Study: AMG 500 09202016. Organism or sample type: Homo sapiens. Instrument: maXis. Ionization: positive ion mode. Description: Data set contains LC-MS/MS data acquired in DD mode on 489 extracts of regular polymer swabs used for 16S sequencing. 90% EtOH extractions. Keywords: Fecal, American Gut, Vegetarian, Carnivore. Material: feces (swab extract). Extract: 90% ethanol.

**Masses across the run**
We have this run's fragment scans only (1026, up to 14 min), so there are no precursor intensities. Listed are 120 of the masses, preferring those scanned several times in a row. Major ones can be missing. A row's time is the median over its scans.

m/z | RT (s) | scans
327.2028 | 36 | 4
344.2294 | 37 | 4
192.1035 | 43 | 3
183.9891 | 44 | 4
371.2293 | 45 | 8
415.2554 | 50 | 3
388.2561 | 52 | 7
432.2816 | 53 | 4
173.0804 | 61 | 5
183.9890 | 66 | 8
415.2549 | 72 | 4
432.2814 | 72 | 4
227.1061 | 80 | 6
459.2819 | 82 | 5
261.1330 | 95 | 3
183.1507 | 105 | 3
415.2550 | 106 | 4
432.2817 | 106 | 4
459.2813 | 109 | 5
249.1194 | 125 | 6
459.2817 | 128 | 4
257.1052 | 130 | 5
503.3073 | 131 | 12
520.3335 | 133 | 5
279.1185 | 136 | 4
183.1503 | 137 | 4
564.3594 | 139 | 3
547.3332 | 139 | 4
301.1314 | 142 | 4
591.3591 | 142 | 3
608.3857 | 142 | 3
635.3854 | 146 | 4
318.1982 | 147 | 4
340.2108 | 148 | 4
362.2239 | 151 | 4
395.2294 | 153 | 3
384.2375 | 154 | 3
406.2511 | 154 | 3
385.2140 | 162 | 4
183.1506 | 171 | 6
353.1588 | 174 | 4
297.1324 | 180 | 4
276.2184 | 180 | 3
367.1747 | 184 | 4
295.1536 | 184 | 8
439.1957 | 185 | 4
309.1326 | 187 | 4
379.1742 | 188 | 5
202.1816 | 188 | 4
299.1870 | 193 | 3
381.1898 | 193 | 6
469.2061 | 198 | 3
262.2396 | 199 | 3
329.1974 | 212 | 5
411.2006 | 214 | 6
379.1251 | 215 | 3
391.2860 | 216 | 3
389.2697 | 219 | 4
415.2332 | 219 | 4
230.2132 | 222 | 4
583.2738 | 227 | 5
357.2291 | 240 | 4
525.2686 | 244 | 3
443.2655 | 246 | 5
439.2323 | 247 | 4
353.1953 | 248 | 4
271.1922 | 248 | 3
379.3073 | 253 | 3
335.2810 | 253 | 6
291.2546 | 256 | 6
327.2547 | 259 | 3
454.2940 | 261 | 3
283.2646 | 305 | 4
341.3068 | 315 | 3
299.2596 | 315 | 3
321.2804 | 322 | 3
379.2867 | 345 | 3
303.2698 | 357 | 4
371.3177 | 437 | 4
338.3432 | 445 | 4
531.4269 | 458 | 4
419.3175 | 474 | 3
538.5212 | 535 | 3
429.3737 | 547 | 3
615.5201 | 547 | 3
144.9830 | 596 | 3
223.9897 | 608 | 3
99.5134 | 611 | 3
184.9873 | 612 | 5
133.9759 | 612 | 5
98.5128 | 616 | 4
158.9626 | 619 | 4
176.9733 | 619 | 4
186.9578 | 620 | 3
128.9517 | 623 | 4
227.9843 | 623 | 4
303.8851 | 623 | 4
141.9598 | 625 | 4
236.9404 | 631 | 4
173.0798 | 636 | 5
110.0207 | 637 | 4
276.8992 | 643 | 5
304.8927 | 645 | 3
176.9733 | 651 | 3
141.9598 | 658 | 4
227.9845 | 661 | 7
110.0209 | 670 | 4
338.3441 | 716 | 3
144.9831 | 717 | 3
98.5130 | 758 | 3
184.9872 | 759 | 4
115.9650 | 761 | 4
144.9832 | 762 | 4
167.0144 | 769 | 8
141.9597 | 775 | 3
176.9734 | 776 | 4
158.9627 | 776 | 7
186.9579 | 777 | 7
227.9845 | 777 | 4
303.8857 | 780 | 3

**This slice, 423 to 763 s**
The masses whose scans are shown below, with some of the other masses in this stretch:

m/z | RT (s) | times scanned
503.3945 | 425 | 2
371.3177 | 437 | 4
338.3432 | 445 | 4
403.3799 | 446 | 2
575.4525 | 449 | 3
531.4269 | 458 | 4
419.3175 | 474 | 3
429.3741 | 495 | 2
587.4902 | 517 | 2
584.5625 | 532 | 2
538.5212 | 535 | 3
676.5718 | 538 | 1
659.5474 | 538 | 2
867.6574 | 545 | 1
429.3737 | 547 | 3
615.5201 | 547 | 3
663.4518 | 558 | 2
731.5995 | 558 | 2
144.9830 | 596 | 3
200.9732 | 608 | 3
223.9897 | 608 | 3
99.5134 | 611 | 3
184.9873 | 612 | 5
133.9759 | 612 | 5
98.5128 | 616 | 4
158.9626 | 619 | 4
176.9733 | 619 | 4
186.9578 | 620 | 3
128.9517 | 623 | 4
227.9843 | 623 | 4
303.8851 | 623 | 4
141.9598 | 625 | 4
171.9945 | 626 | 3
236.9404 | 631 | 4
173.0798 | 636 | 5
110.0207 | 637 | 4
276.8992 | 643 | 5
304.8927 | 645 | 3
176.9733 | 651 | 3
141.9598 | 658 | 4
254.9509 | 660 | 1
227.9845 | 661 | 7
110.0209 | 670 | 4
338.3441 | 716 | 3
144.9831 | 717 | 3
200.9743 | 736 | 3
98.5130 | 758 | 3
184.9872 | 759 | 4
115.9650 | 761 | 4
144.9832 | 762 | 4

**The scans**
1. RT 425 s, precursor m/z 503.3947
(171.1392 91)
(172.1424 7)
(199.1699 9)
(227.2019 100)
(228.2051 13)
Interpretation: [M+H]+ of C28H54O7; a weak lead is CCCCCCCCCCCC(=O)OCCOCCOCCOCCOC(=O)CCCCCCC or something close to it.
Peak formulas, by exact mass: 227.2019 = C14H27O2+; 199.1699 = C12H23O2+; 171.1392 = C10H19O2+

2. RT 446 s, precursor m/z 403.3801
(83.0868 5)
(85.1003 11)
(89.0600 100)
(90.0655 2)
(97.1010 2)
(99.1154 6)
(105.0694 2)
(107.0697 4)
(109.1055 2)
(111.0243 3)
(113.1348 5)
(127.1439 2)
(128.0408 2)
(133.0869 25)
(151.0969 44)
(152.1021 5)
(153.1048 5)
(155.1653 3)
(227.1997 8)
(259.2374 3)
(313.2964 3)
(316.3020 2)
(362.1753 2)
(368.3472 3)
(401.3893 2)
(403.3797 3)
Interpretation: C24H51O4+; most likely C24H50O4 as [M+H]+. No structure assigned. This scan alone may not settle the call.
Chance of each structure for C24H50O4 [M+H]+: 2-[2-(2-octadecoxyethoxy)ethoxy]ethanol, CCCCCCCCCCCCCCCCCCOCCOCCOCCO 0.31; not listed 0.69
Peak formulas, by exact mass: 403.3797 = C24H51O4+ precursor; 151.0969 = C6H15O4+; 83.0868 = C6H11+

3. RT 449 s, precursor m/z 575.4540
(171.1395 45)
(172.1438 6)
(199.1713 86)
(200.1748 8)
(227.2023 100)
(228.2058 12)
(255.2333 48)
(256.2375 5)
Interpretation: Ion formula probably C32H63O8+.
Chance of each structure for C32H62O8 [M+H]+: CCCCCCCCCCCCCC(=O)OCCOCCOCCOCCOCCOC(=O)CCCCCCC (in silico) 0.16; not listed 0.84
Peak formulas, by exact mass: 255.2333 = C16H31O2+; 227.2023 = C14H27O2+; 199.1713 = C12H23O2+; 171.1395 = C10H19O2+

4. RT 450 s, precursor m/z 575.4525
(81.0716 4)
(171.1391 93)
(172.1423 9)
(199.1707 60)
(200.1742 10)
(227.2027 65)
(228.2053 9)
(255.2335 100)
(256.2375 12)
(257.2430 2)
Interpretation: Ion formula probably C32H63O8+.
Chance of each structure for C32H62O8 [M+H]+: CCCCCCCCCCCCCC(=O)OCCOCCOCCOCCOCCOC(=O)CCCCCCC (in silico) 0.16; not listed 0.84
Peak formulas, by exact mass: 255.2335 = C16H31O2+; 227.2027 = C14H27O2+; 199.1707 = C12H23O2+; 171.1391 = C10H19O2+

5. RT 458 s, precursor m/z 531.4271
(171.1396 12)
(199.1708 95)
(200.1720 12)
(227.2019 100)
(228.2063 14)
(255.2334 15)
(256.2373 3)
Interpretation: Ion formula probably C30H59O7+.
Chance of each structure for C30H58O7 [M+H]+: CCCCCCCCCCCC(=O)OCCOCCOCCOCCOC(=O)CCCCCCCCC 0.48; not listed 0.52
Peak formulas, by exact mass: 255.2334 = C16H31O2+; 227.2019 = C14H27O2+; 199.1708 = C12H23O2+; 171.1396 = C10H19O2+

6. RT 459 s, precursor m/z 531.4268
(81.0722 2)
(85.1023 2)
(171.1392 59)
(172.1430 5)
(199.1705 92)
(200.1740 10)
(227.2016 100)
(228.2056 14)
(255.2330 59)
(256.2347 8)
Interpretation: Ion formula probably C30H59O7+.
Chance of each structure for C30H58O7 [M+H]+: CCCCCCCCCCCC(=O)OCCOCCOCCOCCOC(=O)CCCCCCCCC 0.48; not listed 0.52
Peak formulas, by exact mass: 255.2330 = C16H31O2+; 227.2016 = C14H27O2+; 199.1705 = C12H23O2+; 171.1392 = C10H19O2+

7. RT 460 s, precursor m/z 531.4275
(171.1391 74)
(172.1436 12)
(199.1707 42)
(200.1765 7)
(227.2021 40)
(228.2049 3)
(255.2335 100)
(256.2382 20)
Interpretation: Ion formula probably C30H59O7+.
Chance of each structure for C30H58O7 [M+H]+: CCCCCCCCCCCC(=O)OCCOCCOCCOCCOC(=O)CCCCCCCCC 0.48; not listed 0.52
Peak formulas, by exact mass: 255.2335 = C16H31O2+; 227.2021 = C14H27O2+; 199.1707 = C12H23O2+; 171.1391 = C10H19O2+

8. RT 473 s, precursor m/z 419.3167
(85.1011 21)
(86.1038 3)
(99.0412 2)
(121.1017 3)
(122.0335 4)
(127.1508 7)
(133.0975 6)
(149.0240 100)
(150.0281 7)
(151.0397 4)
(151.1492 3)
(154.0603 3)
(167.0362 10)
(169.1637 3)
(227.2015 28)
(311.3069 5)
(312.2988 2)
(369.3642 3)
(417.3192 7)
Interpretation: C26H43O4+; most likely C26H42O4 as [M+H]+. No structure assigned. Class: Benzene and substituted derivatives.
Chance of each structure for C26H42O4 [M+H]+: Diisononyl phthalate, CC(C)CCCCCCOC(=O)c1ccccc1C(=O)OCCCCCCC(C)C 0.29; Octyl decyl phthalate, CCCCCCCCCCOC(=O)c1ccccc1C(=O)OCCCCCCCC 0.07; Dinonyl phthalate, CCCCCCCCCOC(=O)c1ccccc1C(=O)OCCCCCCCCC 0.05; bis(2-ethylheptyl) benzene-1,2-dicarboxylate, CCCCCC(CC)COC(=O)c1ccccc1C(=O)OCC(CC)CCCCC 0.04; 2-(16-methylheptadecoxycarbonyl)benzoic acid, CC(C)CCCCCCCCCCCCCCCOC(=O)c1ccccc1C(=O)O 0.04; not listed 0.51
Peak formulas, by exact mass: 227.2015 = C14H27O2+; 149.0240 = C8H5O3+; 85.1011 = C6H13+

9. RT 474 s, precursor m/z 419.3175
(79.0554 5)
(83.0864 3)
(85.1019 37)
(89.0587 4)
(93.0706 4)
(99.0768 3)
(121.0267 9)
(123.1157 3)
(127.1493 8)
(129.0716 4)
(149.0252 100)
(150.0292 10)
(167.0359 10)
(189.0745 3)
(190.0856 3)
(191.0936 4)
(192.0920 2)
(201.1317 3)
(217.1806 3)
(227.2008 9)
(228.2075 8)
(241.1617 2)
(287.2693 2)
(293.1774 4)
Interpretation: C26H43O4+; most likely C26H42O4 as [M+H]+. No structure assigned. Class: Benzene and substituted derivatives.
Peak formulas, by exact mass: 227.2008 = C14H27O2+; 167.0359 = C8H7O4+; 149.0252 = C8H5O3+; 129.0716 = C10H9+; 127.1493 = C9H19+; 85.1019 = C6H13+; 79.0554 = C6H7+

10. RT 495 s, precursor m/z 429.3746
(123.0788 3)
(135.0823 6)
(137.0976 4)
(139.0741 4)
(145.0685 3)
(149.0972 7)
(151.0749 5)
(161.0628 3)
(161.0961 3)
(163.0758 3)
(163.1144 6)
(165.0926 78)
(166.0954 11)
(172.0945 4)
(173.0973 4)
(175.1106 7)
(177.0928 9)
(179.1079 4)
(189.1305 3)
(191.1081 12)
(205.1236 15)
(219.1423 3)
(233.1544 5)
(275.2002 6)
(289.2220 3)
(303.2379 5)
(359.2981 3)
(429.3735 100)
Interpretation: Ion formula probably C29H49O2+.
Peak formulas, by exact mass: 429.3735 = C29H49O2+ precursor; 275.2002 = C18H27O2+; 233.1544 = C15H21O2+; 205.1236 = C13H17O2+; 191.1081 = C12H15O2+; 179.1079 = C11H15O2+; 177.0928 = C11H13O2+; 173.0973 = C12H13O+; 165.0926 = C10H13O2+; 161.0961 = C11H13O+; 149.0972 = C10H13O+; 137.0976 = C9H13O+

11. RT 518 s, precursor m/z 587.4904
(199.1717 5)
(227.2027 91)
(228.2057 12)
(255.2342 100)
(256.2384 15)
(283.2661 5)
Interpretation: Ion formula probably C34H67O7+.
Peak formulas, by exact mass: 283.2661 = C18H35O2+; 255.2342 = C16H31O2+; 227.2027 = C14H27O2+

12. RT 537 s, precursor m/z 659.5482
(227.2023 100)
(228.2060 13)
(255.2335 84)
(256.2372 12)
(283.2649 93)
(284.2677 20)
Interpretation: Ion formula probably C38H75O8+. Another ion of the same compound would help confirm this.
Peak formulas, by exact mass: 283.2649 = C18H35O2+; 255.2335 = C16H31O2+; 227.2023 = C14H27O2+

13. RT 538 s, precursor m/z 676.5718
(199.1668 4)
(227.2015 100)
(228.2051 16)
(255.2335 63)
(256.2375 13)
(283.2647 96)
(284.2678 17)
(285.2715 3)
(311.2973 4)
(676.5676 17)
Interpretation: [M+NH4]+ of C38H74O8; probably CCCCCCCCCCCCCCCC(=O)OCCOCCOCCOCCOCCOC(=O)CCCCCCCCCCC or a near isomer.
Peak formulas, by exact mass: 311.2973 = C20H39O2+; 283.2647 = C18H35O2+; 255.2335 = C16H31O2+; 227.2015 = C14H27O2+

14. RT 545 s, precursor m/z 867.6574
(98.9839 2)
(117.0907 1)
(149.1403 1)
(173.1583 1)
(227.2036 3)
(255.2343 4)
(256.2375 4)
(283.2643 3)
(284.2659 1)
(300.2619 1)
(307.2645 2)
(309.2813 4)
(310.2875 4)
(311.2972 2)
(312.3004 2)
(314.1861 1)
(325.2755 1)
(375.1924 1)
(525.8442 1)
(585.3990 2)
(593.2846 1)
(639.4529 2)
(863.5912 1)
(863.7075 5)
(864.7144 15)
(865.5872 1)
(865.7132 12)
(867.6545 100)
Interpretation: By mass alone: 149.1403 C5H17N4O+.

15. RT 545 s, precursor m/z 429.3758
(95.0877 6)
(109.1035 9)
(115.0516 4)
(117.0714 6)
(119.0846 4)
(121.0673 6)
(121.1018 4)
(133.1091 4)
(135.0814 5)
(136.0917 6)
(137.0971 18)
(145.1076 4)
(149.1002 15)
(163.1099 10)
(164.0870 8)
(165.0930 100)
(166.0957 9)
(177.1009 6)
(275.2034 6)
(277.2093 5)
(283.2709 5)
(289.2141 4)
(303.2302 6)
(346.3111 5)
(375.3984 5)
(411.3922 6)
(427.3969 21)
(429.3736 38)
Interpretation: Ion formula C29H49O2+; adduct and structure open. This scan alone may not settle the call. Much of the strong signal is not assigned to this ion.

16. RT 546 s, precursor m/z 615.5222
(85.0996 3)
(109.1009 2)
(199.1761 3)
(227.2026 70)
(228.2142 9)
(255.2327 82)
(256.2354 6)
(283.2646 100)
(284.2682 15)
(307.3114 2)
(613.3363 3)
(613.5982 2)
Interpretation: Ion formula probably C36H71O7+.
Chance of each structure for C36H70O7 [M+H]+: CCCCCCCCCCCCCCCC(=O)OCCOCCOCCOCCOC(=O)CCCCCCCCCCC 0.43; not listed 0.57
Peak formulas, by exact mass: 283.2646 = C18H35O2+; 255.2327 = C16H31O2+; 227.2026 = C14H27O2+

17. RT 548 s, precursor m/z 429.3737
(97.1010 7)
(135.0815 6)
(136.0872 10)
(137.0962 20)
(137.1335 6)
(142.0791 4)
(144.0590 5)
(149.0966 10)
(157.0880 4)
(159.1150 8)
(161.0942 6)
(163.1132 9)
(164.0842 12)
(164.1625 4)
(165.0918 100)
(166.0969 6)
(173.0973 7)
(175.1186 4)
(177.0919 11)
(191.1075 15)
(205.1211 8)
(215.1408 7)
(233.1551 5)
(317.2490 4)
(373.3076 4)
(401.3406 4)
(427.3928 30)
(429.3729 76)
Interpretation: C29H49O2+; most likely C29H48O2 as [M+H]+. No structure assigned. Class: Prenol lipids.
Chance of each structure for C29H48O2 [M+H]+: CC(C)=CCCC(C)CCCC(C)CCCC1(C)CCc2c(C)c(O)c(C)c(C)c2O1 0.28; Cc1c(C)c2c(c(C)c1O)CCC(C)(CCCC(C)CCCC(C)CCC1CC1C)O2 0.03; not listed 0.69
Peak formulas, by exact mass: 429.3729 = C29H49O2+ precursor; 317.2490 = C21H33O2+; 233.1551 = C15H21O2+; 191.1075 = C12H15O2+; 177.0919 = C11H13O2+; 173.0973 = C12H13O+; 165.0918 = C10H13O2+; 164.0842 = C10H12O2+•; 163.1132 = C11H15O+; 149.0966 = C10H13O+; 137.1335 = C10H17+; 137.0962 = C9H13O+; 135.0815 = C9H11O+; 97.1010 = C7H13+

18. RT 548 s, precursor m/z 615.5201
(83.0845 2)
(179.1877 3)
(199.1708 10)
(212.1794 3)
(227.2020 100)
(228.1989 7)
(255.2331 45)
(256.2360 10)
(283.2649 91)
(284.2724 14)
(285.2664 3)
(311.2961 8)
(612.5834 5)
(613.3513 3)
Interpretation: Ion formula probably C36H71O7+.
Chance of each structure for C36H70O7 [M+H]+: CCCCCCCCCCCCCCCC(=O)OCCOCCOCCOCCOC(=O)CCCCCCCCCCC 0.43; not listed 0.57
Peak formulas, by exact mass: 311.2961 = C20H39O2+; 283.2649 = C18H35O2+; 255.2331 = C16H31O2+; 227.2020 = C14H27O2+; 199.1708 = C12H23O2+

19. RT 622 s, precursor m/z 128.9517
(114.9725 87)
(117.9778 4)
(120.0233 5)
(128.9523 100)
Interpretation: Reads as inorganic or metal-containing ion. This scan alone may not settle the call.

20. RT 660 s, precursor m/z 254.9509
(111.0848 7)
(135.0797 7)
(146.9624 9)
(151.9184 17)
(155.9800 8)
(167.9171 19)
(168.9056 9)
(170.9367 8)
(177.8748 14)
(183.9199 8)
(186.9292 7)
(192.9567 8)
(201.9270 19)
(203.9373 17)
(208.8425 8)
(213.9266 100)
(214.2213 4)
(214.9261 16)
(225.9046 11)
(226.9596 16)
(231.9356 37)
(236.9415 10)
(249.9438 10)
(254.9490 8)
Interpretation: Reads as inorganic or metal-containing ion. This scan alone may not settle the call.

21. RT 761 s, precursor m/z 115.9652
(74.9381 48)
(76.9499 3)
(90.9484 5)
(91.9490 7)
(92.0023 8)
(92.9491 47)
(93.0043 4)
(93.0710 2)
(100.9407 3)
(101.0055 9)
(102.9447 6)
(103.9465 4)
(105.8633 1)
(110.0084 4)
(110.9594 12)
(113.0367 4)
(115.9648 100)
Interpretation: Reads as inorganic or metal-containing ion.

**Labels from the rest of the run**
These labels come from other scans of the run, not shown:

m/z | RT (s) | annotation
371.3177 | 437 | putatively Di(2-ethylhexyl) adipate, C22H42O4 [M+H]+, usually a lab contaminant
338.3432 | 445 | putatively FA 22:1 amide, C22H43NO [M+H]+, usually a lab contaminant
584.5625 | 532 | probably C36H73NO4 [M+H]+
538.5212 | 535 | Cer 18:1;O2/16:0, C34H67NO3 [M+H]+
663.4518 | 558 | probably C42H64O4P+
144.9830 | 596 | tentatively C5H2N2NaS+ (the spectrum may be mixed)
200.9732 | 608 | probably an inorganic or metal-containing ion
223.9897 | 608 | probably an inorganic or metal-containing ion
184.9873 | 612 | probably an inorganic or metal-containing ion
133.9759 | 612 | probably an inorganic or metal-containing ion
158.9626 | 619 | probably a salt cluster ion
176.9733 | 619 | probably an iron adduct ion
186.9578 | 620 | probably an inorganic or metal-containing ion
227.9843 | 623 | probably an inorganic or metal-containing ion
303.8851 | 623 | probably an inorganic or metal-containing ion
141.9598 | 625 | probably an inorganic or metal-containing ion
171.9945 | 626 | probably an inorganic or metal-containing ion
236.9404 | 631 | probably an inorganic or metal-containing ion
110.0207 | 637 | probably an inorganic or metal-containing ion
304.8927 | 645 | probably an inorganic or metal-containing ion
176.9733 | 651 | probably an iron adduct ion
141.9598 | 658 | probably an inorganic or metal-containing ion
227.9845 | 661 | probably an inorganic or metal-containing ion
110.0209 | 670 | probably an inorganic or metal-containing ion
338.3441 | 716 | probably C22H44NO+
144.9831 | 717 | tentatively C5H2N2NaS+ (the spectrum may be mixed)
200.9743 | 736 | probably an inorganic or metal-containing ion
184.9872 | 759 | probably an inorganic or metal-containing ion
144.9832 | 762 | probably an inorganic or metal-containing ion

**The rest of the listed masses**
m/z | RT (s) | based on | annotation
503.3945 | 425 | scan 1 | tentatively CCCCCCCCCCCC(=O)OCCOCCOCCOCCOC(=O)CCCCCCC or an isomer, C28H54O7 [M+H]+, usually a lab contaminant
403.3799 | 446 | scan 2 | probably C24H50O4 [M+H]+
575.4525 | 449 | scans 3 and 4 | tentatively C32H63O8+
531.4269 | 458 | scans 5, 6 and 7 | tentatively C30H59O7+
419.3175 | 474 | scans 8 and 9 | probably C26H42O4 [M+H]+
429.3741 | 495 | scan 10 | tentatively C29H49O2+
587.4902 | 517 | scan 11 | tentatively C34H67O7+
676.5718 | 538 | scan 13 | likely CCCCCCCCCCCCCCCC(=O)OCCOCCOCCOCCOCCOC(=O)CCCCCCCCCCC or an isomer, C38H74O8 [M+NH4]+, usually a lab contaminant
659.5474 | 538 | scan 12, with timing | probably [M+H]+ of the molecule that gives 676.5718 (C38H74O8), usually a lab contaminant
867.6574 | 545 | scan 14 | unknown
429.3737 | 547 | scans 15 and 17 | probably C29H48O2 [M+H]+
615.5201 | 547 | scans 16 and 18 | tentatively C36H71O7+
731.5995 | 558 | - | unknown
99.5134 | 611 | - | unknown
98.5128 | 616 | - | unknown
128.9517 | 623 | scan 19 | probably an inorganic or metal-containing ion
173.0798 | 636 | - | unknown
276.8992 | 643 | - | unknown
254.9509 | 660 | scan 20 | probably an inorganic or metal-containing ion
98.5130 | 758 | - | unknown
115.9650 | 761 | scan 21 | probably an inorganic or metal-containing ion

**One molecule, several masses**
- At 538 s, 2 masses probably come from one molecule, likely CCCCCCCCCCCCCCCC(=O)OCCOCCOCCOCCOCCOC(=O)CCCCCCCCCCC or an isomer (C38H74O8), usually a lab contaminant: 676.5718 [M+NH4]+ and 659.5474 [M+H]+.